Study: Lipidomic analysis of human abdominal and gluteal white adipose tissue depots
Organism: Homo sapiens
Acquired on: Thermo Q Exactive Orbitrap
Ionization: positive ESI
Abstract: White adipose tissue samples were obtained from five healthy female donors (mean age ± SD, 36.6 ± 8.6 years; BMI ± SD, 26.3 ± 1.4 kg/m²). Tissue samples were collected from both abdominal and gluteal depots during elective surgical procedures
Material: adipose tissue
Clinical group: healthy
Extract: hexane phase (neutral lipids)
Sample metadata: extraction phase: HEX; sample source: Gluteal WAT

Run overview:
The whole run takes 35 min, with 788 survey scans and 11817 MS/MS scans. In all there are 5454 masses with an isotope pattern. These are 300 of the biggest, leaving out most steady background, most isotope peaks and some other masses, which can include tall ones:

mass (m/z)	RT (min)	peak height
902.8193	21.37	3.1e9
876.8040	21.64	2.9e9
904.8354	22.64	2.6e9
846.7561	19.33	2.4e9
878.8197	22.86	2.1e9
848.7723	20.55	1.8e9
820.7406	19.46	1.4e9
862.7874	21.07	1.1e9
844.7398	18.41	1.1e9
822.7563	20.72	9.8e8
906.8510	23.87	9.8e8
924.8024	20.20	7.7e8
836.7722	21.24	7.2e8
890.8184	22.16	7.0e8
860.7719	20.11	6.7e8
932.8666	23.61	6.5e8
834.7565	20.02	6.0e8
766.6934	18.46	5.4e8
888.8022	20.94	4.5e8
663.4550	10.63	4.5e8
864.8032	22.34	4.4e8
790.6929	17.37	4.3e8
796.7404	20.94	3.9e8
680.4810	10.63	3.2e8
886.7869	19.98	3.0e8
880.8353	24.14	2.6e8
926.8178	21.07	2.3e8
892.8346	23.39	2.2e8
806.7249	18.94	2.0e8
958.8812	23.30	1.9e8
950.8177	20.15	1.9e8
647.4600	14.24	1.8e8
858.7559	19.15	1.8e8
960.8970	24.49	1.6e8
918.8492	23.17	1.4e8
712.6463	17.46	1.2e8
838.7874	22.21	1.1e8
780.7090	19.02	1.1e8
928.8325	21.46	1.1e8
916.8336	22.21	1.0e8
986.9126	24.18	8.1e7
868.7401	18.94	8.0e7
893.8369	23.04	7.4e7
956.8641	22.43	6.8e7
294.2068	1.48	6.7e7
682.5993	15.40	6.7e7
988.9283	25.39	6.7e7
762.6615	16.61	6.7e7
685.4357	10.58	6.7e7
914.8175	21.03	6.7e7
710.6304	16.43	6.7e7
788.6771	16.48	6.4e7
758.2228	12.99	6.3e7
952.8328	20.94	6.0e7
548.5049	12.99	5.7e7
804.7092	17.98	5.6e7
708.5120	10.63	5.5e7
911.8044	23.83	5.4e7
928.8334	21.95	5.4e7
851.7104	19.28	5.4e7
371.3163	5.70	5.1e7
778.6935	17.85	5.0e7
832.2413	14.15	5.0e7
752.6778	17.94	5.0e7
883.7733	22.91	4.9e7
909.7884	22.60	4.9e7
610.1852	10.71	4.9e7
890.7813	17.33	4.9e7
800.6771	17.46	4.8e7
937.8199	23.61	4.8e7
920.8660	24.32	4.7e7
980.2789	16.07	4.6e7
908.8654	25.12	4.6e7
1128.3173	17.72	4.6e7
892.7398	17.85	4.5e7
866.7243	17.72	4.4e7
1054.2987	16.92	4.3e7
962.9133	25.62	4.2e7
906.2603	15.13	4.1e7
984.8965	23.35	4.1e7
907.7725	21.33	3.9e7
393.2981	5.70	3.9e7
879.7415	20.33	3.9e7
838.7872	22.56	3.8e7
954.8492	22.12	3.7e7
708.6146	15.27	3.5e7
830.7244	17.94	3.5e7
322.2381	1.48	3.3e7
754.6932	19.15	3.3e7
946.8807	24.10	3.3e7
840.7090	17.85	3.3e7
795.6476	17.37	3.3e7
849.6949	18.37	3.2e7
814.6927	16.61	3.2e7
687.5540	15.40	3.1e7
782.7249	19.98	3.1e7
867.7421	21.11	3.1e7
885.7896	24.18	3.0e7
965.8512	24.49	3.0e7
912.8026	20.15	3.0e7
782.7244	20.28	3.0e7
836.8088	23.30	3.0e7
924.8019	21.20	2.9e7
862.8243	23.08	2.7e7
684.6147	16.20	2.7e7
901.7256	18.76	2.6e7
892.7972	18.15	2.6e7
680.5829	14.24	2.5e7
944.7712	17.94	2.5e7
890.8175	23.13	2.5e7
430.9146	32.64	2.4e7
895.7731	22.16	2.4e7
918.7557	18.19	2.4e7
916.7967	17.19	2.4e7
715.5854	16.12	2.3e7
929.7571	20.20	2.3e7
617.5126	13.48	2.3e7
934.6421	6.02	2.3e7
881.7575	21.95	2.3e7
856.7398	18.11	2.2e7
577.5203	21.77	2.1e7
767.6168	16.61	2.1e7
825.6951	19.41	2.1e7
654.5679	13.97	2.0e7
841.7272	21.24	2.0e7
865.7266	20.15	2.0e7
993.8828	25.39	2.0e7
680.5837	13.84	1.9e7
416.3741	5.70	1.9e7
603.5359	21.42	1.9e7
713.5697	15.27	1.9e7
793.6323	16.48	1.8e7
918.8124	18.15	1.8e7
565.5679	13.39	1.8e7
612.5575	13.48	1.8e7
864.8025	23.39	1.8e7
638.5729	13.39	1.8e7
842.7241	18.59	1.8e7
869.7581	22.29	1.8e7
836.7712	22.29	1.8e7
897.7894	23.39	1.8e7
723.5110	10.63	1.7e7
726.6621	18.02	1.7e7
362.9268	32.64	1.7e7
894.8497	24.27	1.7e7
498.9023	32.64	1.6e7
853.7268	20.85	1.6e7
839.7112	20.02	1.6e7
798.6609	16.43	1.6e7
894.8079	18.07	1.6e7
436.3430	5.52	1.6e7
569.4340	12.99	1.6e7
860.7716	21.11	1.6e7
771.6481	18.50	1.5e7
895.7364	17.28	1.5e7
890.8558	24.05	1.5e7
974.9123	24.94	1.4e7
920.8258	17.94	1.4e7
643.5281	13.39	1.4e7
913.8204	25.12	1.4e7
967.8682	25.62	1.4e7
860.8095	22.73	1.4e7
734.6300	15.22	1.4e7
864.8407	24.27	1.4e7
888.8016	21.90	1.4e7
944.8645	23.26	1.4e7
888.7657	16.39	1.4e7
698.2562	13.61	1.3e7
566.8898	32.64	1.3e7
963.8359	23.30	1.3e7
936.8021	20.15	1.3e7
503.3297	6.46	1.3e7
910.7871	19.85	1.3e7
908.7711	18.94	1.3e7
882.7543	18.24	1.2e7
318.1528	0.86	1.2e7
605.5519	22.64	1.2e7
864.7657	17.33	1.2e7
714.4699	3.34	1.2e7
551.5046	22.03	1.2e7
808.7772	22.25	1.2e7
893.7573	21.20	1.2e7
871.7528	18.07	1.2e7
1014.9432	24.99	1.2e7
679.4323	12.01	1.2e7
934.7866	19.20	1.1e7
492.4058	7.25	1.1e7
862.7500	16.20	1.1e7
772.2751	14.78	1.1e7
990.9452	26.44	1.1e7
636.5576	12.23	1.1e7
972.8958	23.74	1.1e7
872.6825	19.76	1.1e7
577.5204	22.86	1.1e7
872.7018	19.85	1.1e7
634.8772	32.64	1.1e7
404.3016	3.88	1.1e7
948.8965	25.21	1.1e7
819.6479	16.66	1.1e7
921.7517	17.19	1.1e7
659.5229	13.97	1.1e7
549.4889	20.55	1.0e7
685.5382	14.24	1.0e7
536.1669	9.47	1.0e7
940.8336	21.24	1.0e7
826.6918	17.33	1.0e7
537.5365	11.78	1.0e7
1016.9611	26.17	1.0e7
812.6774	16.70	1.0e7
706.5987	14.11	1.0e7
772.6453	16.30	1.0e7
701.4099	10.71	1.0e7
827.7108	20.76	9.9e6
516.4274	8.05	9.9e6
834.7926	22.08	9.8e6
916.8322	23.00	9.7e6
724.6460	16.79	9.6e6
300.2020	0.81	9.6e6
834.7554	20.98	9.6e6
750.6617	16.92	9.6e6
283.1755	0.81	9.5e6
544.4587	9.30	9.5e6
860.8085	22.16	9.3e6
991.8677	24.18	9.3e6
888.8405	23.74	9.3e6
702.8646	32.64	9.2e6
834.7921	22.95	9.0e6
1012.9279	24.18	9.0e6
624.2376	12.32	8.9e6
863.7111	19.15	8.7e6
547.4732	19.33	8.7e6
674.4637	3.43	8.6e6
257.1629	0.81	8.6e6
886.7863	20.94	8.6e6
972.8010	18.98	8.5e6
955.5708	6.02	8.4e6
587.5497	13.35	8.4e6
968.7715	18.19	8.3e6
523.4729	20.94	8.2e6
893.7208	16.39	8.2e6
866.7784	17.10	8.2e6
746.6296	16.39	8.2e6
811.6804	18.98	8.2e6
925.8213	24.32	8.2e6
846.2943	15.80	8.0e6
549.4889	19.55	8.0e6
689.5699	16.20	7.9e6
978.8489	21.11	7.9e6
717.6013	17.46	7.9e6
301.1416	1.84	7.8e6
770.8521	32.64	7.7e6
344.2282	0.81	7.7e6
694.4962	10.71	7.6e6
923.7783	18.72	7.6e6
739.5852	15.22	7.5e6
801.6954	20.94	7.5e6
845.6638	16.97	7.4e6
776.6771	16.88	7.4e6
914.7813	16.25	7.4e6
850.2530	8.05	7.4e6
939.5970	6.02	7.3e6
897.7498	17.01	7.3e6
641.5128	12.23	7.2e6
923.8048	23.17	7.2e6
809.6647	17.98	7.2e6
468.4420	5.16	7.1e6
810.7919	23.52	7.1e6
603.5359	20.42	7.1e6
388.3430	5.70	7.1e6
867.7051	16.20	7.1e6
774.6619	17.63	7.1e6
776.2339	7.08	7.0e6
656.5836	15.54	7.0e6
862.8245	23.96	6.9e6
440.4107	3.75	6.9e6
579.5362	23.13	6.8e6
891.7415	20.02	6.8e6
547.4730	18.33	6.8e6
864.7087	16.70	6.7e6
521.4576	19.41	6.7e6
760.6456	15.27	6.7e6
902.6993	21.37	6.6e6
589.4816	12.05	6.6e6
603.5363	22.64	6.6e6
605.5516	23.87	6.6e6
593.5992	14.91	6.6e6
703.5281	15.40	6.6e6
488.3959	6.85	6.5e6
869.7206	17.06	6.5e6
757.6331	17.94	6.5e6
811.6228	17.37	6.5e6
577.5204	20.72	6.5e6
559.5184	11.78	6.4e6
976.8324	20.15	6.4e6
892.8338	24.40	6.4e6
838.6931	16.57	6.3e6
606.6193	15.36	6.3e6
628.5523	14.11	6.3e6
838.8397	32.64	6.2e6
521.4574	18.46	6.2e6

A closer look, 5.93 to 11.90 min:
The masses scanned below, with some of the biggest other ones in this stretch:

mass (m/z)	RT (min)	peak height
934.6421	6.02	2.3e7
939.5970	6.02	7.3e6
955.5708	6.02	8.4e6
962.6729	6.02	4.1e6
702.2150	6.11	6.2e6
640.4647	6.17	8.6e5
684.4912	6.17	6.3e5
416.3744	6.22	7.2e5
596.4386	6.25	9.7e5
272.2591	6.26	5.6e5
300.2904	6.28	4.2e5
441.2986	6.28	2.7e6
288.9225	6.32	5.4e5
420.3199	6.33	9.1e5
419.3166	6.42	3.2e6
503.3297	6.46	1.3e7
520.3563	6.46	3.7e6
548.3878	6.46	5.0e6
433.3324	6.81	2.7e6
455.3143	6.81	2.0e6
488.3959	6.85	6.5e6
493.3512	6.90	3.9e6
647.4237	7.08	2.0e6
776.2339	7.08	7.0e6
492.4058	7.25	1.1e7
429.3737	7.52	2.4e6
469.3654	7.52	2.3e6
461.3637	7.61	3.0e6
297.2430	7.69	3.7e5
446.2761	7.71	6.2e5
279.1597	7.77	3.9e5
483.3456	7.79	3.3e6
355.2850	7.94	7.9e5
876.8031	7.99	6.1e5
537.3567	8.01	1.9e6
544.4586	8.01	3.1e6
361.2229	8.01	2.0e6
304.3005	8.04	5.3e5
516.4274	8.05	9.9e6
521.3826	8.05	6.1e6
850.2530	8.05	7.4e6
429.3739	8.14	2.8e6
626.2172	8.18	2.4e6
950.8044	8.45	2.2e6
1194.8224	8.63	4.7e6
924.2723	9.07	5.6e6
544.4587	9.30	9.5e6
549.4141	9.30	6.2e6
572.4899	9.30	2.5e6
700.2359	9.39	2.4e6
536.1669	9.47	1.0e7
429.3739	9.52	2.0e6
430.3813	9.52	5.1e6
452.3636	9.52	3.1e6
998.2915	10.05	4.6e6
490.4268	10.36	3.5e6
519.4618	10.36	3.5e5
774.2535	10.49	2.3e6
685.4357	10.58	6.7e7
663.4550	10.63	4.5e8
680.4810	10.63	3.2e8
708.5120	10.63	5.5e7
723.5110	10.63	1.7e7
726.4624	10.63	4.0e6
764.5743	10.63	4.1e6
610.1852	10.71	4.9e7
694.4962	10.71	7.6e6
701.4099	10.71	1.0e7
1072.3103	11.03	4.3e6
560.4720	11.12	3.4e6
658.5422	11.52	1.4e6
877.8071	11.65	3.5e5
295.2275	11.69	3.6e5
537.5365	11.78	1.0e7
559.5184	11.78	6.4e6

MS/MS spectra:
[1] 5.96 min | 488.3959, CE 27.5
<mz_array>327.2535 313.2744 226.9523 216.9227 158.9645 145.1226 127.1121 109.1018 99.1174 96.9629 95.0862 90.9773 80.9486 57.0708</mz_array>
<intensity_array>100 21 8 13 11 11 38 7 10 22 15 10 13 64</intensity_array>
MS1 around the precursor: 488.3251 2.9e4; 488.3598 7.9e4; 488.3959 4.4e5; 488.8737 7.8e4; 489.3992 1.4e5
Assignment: Tentative composition C27H54NO6+.
Annotated peaks:
327.2535 = C19H35O4+
313.2744 = C19H37O3+
145.1226 = C8H17O2+
127.1121 = C8H15O+
109.1018 = C8H13+
99.1174 = C7H15+
95.0862 = C7H11+
57.0708 = C4H9+

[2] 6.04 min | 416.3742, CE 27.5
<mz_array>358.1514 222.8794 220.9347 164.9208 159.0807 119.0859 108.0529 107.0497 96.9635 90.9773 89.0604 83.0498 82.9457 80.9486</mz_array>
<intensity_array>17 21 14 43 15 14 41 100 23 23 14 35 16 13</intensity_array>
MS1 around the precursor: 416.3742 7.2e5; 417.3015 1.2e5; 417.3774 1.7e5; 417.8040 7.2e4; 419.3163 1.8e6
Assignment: Tentative composition C24H50NO4+.

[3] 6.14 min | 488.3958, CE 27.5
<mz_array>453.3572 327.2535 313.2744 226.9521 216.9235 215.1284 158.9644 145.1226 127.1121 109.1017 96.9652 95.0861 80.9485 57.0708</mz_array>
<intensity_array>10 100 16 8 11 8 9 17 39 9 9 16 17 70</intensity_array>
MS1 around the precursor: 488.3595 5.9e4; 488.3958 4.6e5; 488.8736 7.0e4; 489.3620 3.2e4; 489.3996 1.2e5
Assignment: Tentative composition C27H54NO6+.
Annotated peaks:
327.2535 = C19H35O4+
313.2744 = C19H37O3+
215.1284 = C11H19O4+
145.1226 = C8H17O2+
127.1121 = C8H15O+
109.1017 = C8H13+
95.0861 = C7H11+
57.0708 = C4H9+

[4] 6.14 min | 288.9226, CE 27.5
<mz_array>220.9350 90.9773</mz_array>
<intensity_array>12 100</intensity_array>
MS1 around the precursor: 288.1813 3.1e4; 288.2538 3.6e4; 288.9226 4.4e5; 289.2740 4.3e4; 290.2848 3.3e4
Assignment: Reads as inorganic or metal-containing ion. This scan alone may not settle the call. Estimated probability 0.78.

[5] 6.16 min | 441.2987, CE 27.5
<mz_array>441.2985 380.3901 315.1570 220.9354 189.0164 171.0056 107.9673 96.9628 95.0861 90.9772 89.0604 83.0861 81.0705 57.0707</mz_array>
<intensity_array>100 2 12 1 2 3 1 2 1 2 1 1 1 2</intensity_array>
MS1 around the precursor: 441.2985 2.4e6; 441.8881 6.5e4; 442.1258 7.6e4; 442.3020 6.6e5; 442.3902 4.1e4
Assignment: Likely Diisononyl phthalate, CC(C)CCCCCCOC(=O)c1ccccc1C(=O)OCCCCCCC(C)C or a close isomer (C26H42O4, [M+Na]+). Estimated probability 0.81.
Annotated peaks:
441.2985 = C26H42NaO4+ (precursor)
315.1570 = C17H24NaO4+
189.0164 = C8H6NaO4+
95.0861 = C7H11+
83.0861 = C6H11+
81.0705 = C6H9+
57.0707 = C4H9+

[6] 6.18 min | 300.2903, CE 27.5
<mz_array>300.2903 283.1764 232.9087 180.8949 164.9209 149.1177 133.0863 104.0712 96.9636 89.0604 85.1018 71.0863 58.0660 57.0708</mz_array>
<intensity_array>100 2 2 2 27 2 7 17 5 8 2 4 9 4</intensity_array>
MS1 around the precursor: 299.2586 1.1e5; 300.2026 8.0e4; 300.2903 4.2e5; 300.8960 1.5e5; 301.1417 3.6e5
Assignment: Ion formula C18H38NO2+; adduct and structure open. Estimated probability 0.99.
Annotated peaks:
300.2903 = C18H38NO2+ (precursor)
104.0712 = C4H10NO2+
85.1018 = C6H13+
71.0863 = C5H11+
58.0660 = C3H8N+
57.0708 = C4H9+

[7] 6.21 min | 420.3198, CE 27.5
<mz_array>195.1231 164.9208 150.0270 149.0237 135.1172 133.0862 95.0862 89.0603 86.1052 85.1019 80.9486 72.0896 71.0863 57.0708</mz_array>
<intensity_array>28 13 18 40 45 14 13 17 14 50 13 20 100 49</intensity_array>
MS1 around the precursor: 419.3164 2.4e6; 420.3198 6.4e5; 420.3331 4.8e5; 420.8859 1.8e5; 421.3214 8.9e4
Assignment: [M+H]+ of C26H42O4; a weak lead is Diisononyl phthalate, CC(C)CCCCCCOC(=O)c1ccccc1C(=O)OCCCCCCC(C)C or something close to it. The selected precursor is its M+1 isotope peak. Estimated probability 0.52.

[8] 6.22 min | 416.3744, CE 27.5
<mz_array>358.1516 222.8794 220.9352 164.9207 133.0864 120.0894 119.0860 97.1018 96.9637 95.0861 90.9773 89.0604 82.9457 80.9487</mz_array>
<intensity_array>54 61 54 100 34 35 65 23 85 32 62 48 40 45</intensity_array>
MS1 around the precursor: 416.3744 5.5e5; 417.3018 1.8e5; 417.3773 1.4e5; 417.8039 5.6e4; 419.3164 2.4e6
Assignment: Tentative composition C24H50NO4+. Some main peaks are unassigned, so the spectrum may be mixed.

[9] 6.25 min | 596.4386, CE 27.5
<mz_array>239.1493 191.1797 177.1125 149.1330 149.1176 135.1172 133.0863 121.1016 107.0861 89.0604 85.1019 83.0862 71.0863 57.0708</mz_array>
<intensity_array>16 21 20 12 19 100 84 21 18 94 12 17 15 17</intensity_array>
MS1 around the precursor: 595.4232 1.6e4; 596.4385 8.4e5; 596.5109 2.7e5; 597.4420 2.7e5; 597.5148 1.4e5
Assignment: Tentative composition C30H62NO10+. Estimated probability 0.52.
Annotated peaks:
239.1493 = C10H23O6+
191.1797 = C14H23+
177.1125 = C8H17O4+
133.0863 = C6H13O3+
107.0861 = C8H11+
89.0604 = C4H9O2+
85.1019 = C6H13+
83.0862 = C6H11+
71.0863 = C5H11+
57.0708 = C4H9+

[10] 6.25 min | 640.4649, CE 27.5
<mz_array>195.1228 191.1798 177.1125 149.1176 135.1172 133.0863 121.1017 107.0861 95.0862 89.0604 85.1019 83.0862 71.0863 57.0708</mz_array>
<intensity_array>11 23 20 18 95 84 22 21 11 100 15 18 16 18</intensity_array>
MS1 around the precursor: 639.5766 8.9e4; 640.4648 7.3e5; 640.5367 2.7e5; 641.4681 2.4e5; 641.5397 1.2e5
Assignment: Tentative composition C32H66NO11+. This spectrum alone may not be enough to confirm it. Estimated probability 0.79.
Annotated peaks:
195.1228 = C8H19O5+
191.1798 = C14H23+
177.1125 = C8H17O4+
133.0863 = C6H13O3+
107.0861 = C8H11+
95.0862 = C7H11+
89.0604 = C4H9O2+
85.1019 = C6H13+
83.0862 = C6H11+
71.0863 = C5H11+
57.0708 = C4H9+

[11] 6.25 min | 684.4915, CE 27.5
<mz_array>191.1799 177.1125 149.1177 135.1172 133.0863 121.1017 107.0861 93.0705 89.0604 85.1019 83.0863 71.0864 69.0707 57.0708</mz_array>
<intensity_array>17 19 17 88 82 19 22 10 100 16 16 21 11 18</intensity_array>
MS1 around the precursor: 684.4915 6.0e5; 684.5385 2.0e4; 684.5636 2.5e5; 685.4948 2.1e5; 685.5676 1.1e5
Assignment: Tentative composition C34H70NO12+. Estimated probability 0.70.
Structure candidates for C34H66O12 [M+NH4]+, most likely first:
CC(C)CC(C)(C#CC(C)(CC(C)C)OCCOCCOCCOCCOCCO)OCCOCCOCCOCCOCCO 35%
other 65%
Annotated peaks:
191.1799 = C14H23+
177.1125 = C8H17O4+
133.0863 = C6H13O3+
107.0861 = C8H11+
93.0705 = C7H9+
89.0604 = C4H9O2+
85.1019 = C6H13+
83.0863 = C6H11+
71.0864 = C5H11+
69.0707 = C5H9+
57.0708 = C4H9+

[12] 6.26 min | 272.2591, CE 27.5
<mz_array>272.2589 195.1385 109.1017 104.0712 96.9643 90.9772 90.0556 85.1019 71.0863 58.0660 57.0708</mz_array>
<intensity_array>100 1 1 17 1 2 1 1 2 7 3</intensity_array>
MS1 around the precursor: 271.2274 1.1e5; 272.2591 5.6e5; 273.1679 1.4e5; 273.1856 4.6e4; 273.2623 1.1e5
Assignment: [M+H]+ of C16H33NO2; a weak lead is 2-(Dodecyldimethylammonio)acetate, CCCCCCCCCCCC[N+](C)(C)CC(=O)[O-] or something close to it. Estimated probability 0.69.
Annotated peaks:
272.2589 = C16H34NO2+ (precursor)
109.1017 = C8H13+
104.0712 = C4H10NO2+
90.0556 = C3H8NO2+
85.1019 = C6H13+
71.0863 = C5H11+
58.0660 = C3H8N+
57.0708 = C4H9+

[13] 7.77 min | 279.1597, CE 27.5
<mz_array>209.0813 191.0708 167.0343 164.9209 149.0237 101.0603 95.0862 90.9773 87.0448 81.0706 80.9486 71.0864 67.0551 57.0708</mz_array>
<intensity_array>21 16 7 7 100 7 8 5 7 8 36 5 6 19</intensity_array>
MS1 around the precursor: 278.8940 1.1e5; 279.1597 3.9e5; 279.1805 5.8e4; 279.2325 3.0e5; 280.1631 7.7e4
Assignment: Ion C16H23O4+, likely [M+H]+ of C16H22O4; structure open. Estimated probability 0.95.
Structure candidates for C16H22O4 [M+H]+, most likely first:
2-O-pentan-2-yl 1-O-propyl benzene-1,2-dicarboxylate, CCCOC(=O)c1ccccc1C(=O)OC(C)CCC 6%
Dibutyl phthalate, CCCCOC(=O)c1ccccc1C(=O)OCCCC 4%
Diisobutyl phthalate, CC(C)COC(=O)c1ccccc1C(=O)OCC(C)C 3%
other 87%
Annotated peaks:
209.0813 = C11H13O4+ (C5H10 lost)
191.0708 = C11H11O3+ (C5H12O lost)
167.0343 = C8H7O4+
149.0237 = C8H5O3+
101.0603 = C5H9O2+
95.0862 = C7H11+
87.0448 = C4H7O2+
81.0706 = C6H9+
71.0864 = C5H11+
67.0551 = C5H7+
57.0708 = C4H9+

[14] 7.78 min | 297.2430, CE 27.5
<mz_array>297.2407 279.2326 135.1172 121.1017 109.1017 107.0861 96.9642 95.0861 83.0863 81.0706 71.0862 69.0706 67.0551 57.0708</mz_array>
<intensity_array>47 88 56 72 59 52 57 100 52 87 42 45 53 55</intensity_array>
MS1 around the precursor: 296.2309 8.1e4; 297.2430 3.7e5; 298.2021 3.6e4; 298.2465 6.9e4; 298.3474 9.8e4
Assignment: Ion formula C18H33O3+; adduct and structure open. Estimated probability 1.00.
Annotated peaks:
297.2407 = C18H33O3+ (precursor)
279.2326 = C18H31O2+ (H2O lost)
109.1017 = C8H13+
107.0861 = C8H11+
95.0861 = C7H11+
83.0863 = C6H11+
81.0706 = C6H9+
71.0862 = C5H11+
69.0706 = C5H9+
67.0551 = C5H7+
57.0708 = C4H9+

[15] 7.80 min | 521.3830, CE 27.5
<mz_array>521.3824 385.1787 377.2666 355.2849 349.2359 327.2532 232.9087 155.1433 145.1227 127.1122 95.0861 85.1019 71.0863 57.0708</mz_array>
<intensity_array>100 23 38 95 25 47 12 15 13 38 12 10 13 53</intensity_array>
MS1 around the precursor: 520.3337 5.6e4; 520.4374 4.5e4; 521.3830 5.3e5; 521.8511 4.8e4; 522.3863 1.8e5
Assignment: Ion C29H54NaO6+, likely [M+Na]+ of C29H54O6; structure open. Estimated probability 0.97.
Annotated peaks:
521.3824 = C29H54NaO6+ (precursor)
377.2666 = C21H38NaO4+
349.2359 = C19H34NaO4+
327.2532 = C17H36NaO4+
155.1433 = C10H19O+
145.1227 = C8H17O2+
127.1122 = C8H15O+
95.0861 = C7H11+
85.1019 = C6H13+
71.0863 = C5H11+
57.0708 = C4H9+

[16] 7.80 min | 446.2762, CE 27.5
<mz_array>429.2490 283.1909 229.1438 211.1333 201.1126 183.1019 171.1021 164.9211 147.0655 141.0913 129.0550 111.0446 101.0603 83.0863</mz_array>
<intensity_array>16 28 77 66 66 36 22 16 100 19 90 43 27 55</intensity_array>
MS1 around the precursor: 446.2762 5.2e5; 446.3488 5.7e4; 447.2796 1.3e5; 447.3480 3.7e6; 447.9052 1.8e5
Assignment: Ion C22H40NO8+, likely [M+NH4]+ of C22H36O8; structure open. Estimated probability 0.91.
Structure candidates for C22H36O8 [M+NH4]+, most likely first:
O=C1CCCCC(=O)OCCCCOC(=O)CCCCC(=O)OCCCCCCO1 (in silico) 9%
CC1(C)COC(=O)CCCCC(=O)OCC(C)(C)COC(=O)CCCCC(=O)OC1 4%
O=C1CCCCCCC(=O)OCCCCOC(=O)CCCCC(=O)OCCCCO1 (in silico) 3%
other 84%
Annotated peaks:
429.2490 = C22H37O8+ (NH3 lost)
283.1909 = C16H27O4+
229.1438 = C12H21O4+
211.1333 = C12H19O3+
201.1126 = C10H17O4+
183.1019 = C10H15O3+
171.1021 = C9H15O3+
147.0655 = C6H11O4+
141.0913 = C8H13O2+
129.0550 = C6H9O3+
111.0446 = C6H7O2+
101.0603 = C5H9O2+
83.0863 = C6H11+

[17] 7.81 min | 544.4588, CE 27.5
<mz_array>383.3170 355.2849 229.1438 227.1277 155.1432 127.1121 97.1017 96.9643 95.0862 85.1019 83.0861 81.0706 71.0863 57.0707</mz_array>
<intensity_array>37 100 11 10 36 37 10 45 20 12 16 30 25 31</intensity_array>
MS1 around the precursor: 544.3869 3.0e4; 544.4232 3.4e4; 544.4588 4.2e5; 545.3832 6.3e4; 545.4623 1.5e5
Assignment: Ion C31H62NO6+, likely [M+NH4]+ of C31H58O6; structure open. Estimated probability 0.96.
Annotated peaks:
383.3170 = C23H43O4+
355.2849 = C21H39O4+
229.1438 = C12H21O4+
155.1432 = C10H19O+
127.1121 = C8H15O+
97.1017 = C7H13+
95.0862 = C7H11+
85.1019 = C6H13+
83.0861 = C6H11+
81.0706 = C6H9+
71.0863 = C5H11+
57.0707 = C4H9+

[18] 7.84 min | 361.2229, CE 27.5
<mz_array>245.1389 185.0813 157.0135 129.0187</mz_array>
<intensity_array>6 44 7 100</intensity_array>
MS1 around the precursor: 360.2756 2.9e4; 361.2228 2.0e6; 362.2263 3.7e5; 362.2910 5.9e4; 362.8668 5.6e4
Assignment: Tributyl citrate, C18H32O7, [M+H]+, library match (level 2). SMILES CCCCOC(=O)CC(O)(CC(=O)OCCCC)C(=O)OCCCC.
Annotated peaks:
185.0813 = C9H13O4+
157.0135 = C6H5O5+
129.0187 = C5H5O4+

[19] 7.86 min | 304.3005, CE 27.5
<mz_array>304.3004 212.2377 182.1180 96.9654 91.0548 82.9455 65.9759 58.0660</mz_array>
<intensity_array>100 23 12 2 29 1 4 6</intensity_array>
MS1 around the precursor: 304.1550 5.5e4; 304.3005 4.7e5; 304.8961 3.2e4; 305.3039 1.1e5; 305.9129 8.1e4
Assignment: Benzododecinium, CCCCCCCCCCCC[N+](C)(C)Cc1ccccc1 or a close isomer (C21H38N, [M]+). Estimated probability 0.98.
Annotated peaks:
304.3004 = C21H38N+ (precursor)
212.2377 = C14H30N+ (C7H8 lost)
91.0548 = C7H7+
58.0660 = C3H8N+

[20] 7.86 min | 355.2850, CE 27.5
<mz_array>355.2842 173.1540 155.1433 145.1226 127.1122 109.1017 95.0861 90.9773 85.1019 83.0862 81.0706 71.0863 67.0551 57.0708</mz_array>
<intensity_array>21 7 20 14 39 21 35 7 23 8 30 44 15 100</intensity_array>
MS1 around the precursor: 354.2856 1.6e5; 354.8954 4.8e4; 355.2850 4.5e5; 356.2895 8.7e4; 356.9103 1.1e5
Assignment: Ion formula C21H39O4+; adduct and structure open. May be an in-source fragment. Estimated probability 0.98.
Annotated peaks:
355.2842 = C21H39O4+ (precursor)
173.1540 = C10H21O2+
155.1433 = C10H19O+
145.1226 = C8H17O2+
127.1122 = C8H15O+
109.1017 = C8H13+
95.0861 = C7H11+
85.1019 = C6H13+
83.0862 = C6H11+
81.0706 = C6H9+
71.0863 = C5H11+
67.0551 = C5H7+
57.0708 = C4H9+

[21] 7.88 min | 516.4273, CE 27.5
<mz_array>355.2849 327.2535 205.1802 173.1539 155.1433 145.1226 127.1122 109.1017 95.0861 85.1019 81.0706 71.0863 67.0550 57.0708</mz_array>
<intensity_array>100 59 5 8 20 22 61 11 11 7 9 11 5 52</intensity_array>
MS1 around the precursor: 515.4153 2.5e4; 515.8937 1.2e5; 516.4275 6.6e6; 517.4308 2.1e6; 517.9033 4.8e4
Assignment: Comes out with scan 15, and together they fit one molecule, C29H54O6, as [M+Na]+ there and [M+NH4]+ here. The ion is then C29H58NO6+.
Annotated peaks:
355.2849 = C21H39O4+
327.2535 = C19H35O4+
205.1802 = C11H25O3+
173.1539 = C10H21O2+
155.1433 = C10H19O+
145.1226 = C8H17O2+
127.1122 = C8H15O+
109.1017 = C8H13+
95.0861 = C7H11+
85.1019 = C6H13+
81.0706 = C6H9+
71.0863 = C5H11+
67.0550 = C5H7+
57.0708 = C4H9+

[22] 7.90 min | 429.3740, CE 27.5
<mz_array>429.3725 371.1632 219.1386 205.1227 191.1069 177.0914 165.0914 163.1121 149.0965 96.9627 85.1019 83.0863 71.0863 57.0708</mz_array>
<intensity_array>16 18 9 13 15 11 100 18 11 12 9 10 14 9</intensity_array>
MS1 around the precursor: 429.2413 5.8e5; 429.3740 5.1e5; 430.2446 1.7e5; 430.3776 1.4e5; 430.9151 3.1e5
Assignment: Ion formula C29H49O2+; adduct and structure open. Estimated probability 0.99.
Structure candidates, most likely first:
Cc1c(C)c2c(c(C)c1O)C=CC(C)(CCCC(C)CCCC(C)CCCC(C)C)O2 as [M+H]+ 12%
Tocopherylquinone, CC1=C(C)C(=O)C(CCC(C)(O)CCCC(C)CCCC(C)CCCC(C)C)=C(C)C1=O as [M+H-H2O]+ 9%
Cc1c(C)c2c(c(C)c1O)CCC(C)(CCCC(C)CCCC(C)CCCC(C)(C)O)O2 as [M+H-H2O]+ 4%
13-hydroxy-alpha-tocopherol, Cc1c(C)c2c(c(C)c1O)CCC(C)(CCCC(C)CCCC(C)CCCC(C)CO)O2 as [M+H-H2O]+ 3%
other 72%
Annotated peaks:
429.3725 = C29H49O2+ (precursor)
219.1386 = C14H19O2+
205.1227 = C13H17O2+
191.1069 = C12H15O2+
177.0914 = C11H13O2+
165.0914 = C10H13O2+
163.1121 = C11H15O+
149.0965 = C10H13O+
85.1019 = C6H13+
83.0863 = C6H11+
71.0863 = C5H11+
57.0708 = C4H9+

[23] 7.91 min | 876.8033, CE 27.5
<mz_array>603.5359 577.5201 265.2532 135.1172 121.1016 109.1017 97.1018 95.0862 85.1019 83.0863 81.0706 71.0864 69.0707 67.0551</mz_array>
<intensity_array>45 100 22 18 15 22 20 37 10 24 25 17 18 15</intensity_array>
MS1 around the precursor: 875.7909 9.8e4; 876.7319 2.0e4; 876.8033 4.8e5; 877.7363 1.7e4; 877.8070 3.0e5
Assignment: [M+NH4]+ of TG 52:2, C55H102O6 (rule-based lipid annotation).
Annotated peaks:
603.5359 = C39H71O4+
577.5201 = C37H69O4+
265.2532 = C18H33O+
109.1017 = C8H13+
97.1018 = C7H13+
95.0862 = C7H11+
85.1019 = C6H13+
83.0863 = C6H11+
81.0706 = C6H9+
71.0864 = C5H11+
69.0707 = C5H9+
67.0551 = C5H7+

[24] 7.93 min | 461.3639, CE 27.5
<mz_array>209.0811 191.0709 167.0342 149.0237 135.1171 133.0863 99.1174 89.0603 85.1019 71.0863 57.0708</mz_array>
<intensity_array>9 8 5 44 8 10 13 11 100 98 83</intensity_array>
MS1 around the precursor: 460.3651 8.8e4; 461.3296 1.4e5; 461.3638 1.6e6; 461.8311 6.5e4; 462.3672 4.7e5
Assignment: Tentative composition C29H49O4+. Estimated probability 0.72.
Annotated peaks:
209.0811 = C11H13O4+
191.0709 = C11H11O3+
167.0342 = C8H7O4+
149.0237 = C8H5O3+
99.1174 = C7H15+
85.1019 = C6H13+
71.0863 = C5H11+
57.0708 = C4H9+

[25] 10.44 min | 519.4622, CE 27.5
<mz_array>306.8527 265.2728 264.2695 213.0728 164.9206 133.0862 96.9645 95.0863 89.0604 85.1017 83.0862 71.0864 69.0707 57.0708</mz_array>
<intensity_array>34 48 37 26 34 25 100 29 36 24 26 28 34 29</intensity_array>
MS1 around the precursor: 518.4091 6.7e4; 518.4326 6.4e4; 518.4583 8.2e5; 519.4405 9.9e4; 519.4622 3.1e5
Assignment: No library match. No confident formula. Small ions: 95.0863 C7H11+, 89.0604 C4H9O2+, 85.1017 C6H13+, 83.0862 C6H11+, 71.0864 C5H11+, 69.0707 C5H9+, 57.0708 C4H9+. Commonly read as 89.0604 (polyethylene glycol unit), though other structures fit.

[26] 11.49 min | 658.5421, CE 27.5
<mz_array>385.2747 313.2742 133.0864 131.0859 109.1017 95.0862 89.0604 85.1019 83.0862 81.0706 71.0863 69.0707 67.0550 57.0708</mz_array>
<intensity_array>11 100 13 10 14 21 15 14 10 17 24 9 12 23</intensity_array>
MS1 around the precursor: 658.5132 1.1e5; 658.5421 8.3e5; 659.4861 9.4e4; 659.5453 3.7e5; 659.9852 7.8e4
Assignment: Ion C41H72NO5+, likely [M+NH4]+ of C41H68O5; structure open. Estimated probability 0.97. Likely class: Glycerolipids.
Annotated peaks:
385.2747 = C25H37O3+
313.2742 = C19H37O3+
131.0859 = C10H11+
109.1017 = C8H13+
95.0862 = C7H11+
85.1019 = C6H13+
83.0862 = C6H11+
81.0706 = C6H9+
71.0863 = C5H11+
69.0707 = C5H9+
67.0550 = C5H7+
57.0708 = C4H9+

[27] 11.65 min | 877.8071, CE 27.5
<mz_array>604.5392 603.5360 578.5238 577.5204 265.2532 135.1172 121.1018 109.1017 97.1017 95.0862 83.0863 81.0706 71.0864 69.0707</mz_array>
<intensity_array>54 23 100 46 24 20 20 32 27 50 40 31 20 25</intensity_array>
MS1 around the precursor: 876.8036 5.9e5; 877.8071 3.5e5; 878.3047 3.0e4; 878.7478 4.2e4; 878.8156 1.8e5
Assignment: Ion formula C55H106NO6+; adduct and structure open. The selected precursor is its M+1 isotope peak. Estimated probability 0.98.

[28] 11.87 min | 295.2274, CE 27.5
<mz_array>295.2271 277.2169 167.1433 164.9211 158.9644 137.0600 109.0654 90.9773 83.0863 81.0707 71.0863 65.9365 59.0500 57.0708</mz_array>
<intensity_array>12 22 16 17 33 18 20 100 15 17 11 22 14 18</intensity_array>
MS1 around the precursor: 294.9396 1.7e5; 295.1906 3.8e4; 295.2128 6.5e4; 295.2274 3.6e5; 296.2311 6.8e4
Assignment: Ion C18H31O3+, likely [M+H]+ of C18H30O3; structure open. Estimated probability 0.73.
Annotated peaks:
295.2271 = C18H31O3+ (precursor)
277.2169 = C18H29O2+ (H2O lost)
167.1433 = C11H19O+
137.0600 = C8H9O2+
109.0654 = C7H9O+
83.0863 = C6H11+
81.0707 = C6H9+
71.0863 = C5H11+
59.0500 = C3H7O+
57.0708 = C4H9+

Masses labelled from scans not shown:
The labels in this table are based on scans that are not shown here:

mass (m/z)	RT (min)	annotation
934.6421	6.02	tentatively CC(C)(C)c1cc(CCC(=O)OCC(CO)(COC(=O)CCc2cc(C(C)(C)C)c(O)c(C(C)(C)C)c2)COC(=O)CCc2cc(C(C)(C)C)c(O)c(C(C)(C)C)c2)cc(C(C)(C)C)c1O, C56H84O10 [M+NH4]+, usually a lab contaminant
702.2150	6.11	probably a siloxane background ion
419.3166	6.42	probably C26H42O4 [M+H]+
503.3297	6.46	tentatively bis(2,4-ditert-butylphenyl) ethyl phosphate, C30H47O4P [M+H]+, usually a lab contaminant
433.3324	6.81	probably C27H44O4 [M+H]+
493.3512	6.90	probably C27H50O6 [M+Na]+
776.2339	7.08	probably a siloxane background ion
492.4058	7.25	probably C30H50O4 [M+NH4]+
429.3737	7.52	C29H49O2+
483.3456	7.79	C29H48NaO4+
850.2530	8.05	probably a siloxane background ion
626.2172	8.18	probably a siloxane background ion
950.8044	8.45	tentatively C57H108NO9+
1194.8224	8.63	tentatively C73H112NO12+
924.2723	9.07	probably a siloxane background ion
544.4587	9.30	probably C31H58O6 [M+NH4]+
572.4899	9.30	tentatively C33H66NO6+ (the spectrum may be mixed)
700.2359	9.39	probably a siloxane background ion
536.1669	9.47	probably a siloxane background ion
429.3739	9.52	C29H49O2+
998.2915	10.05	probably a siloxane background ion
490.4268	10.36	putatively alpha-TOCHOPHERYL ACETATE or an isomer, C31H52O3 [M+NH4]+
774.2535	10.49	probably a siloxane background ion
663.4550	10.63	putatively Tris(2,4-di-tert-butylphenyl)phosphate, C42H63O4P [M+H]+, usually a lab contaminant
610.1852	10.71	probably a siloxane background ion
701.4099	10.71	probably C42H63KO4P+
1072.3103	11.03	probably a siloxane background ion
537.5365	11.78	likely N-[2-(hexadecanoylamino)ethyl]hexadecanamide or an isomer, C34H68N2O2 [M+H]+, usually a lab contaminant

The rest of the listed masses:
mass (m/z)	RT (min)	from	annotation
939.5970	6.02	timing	probably [M+Na]+ of the molecule that gives 934.6421 (C56H84O10), usually a lab contaminant
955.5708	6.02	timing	probably [M+K]+ of the molecule that gives 934.6421 (C56H84O10), usually a lab contaminant
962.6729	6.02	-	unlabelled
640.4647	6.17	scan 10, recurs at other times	tentatively C32H66NO11+ (perhaps background, or a peak's tail)
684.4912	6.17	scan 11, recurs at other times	tentatively C34H70NO12+ (perhaps background, or a peak's tail)
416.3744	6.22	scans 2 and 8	tentatively C24H50NO4+
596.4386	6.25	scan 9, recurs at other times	tentatively C30H62NO10+ (perhaps background, or a peak's tail)
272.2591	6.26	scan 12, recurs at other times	tentatively 2-(Dodecyldimethylammonio)acetate or an isomer, C16H33NO2 [M+H]+, usually a lab contaminant (perhaps background, or a peak's tail)
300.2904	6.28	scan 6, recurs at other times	C18H38NO2+ (perhaps background, or a peak's tail)
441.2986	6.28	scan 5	likely Diisononyl phthalate or an isomer, C26H42O4 [M+Na]+, usually a lab contaminant
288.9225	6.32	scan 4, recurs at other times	probably an inorganic or metal-containing ion (perhaps background, or a peak's tail)
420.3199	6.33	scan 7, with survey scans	probably an isotope peak of 419.3166
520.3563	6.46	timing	probably [M+NH4]+ of the molecule that gives 503.3297 (tentatively bis(2,4-ditert-butylphenyl) ethyl phosphate), usually a lab contaminant
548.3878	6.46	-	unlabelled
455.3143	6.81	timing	probably [M+Na]+ of the molecule that gives 433.3324 (C27H44O4)
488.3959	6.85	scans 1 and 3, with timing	probably [M+NH4]+ of the molecule that gives 493.3512 (C27H50O6)
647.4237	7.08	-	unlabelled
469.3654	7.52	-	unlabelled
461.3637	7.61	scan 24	tentatively C29H49O4+
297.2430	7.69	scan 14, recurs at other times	C18H33O3+ (perhaps background, or a peak's tail)
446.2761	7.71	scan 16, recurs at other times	probably C22H36O8 [M+NH4]+ (perhaps background, or a peak's tail)
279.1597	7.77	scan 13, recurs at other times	probably C16H22O4 [M+H]+ (perhaps background, or a peak's tail)
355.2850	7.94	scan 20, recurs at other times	C21H39O4+ (perhaps background, or a peak's tail)
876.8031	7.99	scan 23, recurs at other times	TG 52:2, C55H102O6 [M+NH4]+ (perhaps background, or a peak's tail)
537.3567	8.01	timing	probably [M+K]+ of the molecule that gives 516.4274 (C29H54O6)
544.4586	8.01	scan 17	probably C31H58O6 [M+NH4]+
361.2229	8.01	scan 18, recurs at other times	putatively Tributyl citrate, C18H32O7 [M+H]+, usually a lab contaminant (perhaps background, or a peak's tail)
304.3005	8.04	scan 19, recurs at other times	Benzododecinium or an isomer, C21H38N [M]+, usually a lab contaminant (perhaps background, or a peak's tail)
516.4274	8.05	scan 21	probably C29H54O6 [M+NH4]+
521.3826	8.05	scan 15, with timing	probably [M+Na]+ of the molecule that gives 516.4274 (C29H54O6)
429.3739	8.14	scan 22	C29H49O2+
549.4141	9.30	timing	probably [M+Na]+ of the molecule that gives 544.4587 (C31H58O6)
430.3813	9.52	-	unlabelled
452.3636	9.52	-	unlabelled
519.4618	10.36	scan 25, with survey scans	probably an isotope peak of 518.4581
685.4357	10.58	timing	probably [M+Na]+ of the molecule that gives 663.4550 (putatively Tris(2,4-di-tert-butylphenyl)phosphate), usually a lab contaminant
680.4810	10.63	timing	probably [M+NH4]+ of the molecule that gives 663.4550 (putatively Tris(2,4-di-tert-butylphenyl)phosphate), usually a lab contaminant
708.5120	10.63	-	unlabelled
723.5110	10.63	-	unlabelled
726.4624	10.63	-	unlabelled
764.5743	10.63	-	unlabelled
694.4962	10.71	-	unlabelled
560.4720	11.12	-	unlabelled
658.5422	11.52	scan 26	probably C41H68O5 [M+NH4]+
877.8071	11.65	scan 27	perhaps an isotope peak of C55H106NO6+
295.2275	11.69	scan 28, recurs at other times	probably C18H30O3 [M+H]+ (perhaps background, or a peak's tail)
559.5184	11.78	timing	probably [M+Na]+ of the molecule that gives 537.5365 (likely N-[2-(hexadecanoylamino)ethyl]hexadecanamide or an isomer), usually a lab contaminant

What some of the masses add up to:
- At 6.02 min, 3 masses probably come from one molecule, tentatively CC(C)(C)c1cc(CCC(=O)OCC(CO)(COC(=O)CCc2cc(C(C)(C)C)c(O)c(C(C)(C)C)c2)COC(=O)CCc2cc(C(C)(C)C)c(O)c(C(C)(C)C)c2)cc(C(C)(C)C)c1O (C56H84O10), usually a lab contaminant: 934.6421 [M+NH4]+, 939.5970 [M+Na]+ and 955.5708 [M+K]+.
- At 6.46 min, 2 masses probably come from one molecule, tentatively bis(2,4-ditert-butylphenyl) ethyl phosphate (C30H47O4P), usually a lab contaminant: 503.3297 [M+H]+ and 520.3563 [M+NH4]+.
- At 6.81 min, 2 masses probably come from one molecule, C27H44O4: 433.3324 [M+H]+ and 455.3143 [M+Na]+.
- At 6.90 min, 2 masses probably come from one molecule, C27H50O6: 493.3512 [M+Na]+ and 488.3959 [M+NH4]+.
- At 8.05 min, 3 masses probably come from one molecule, C29H54O6: 516.4274 [M+NH4]+, 521.3826 [M+Na]+ and 537.3567 [M+K]+.
- At 9.30 min, 2 masses probably come from one molecule, C31H58O6: 544.4587 [M+NH4]+ and 549.4141 [M+Na]+.
- At 10.63 min, 3 masses probably come from one molecule, putatively Tris(2,4-di-tert-butylphenyl)phosphate (C42H63O4P), usually a lab contaminant: 663.4550 [M+H]+, 685.4357 [M+Na]+ and 680.4810 [M+NH4]+.
- At 11.78 min, 2 masses probably come from one molecule, likely N-[2-(hexadecanoylamino)ethyl]hexadecanamide or an isomer (C34H68N2O2), usually a lab contaminant: 537.5365 [M+H]+ and 559.5184 [M+Na]+.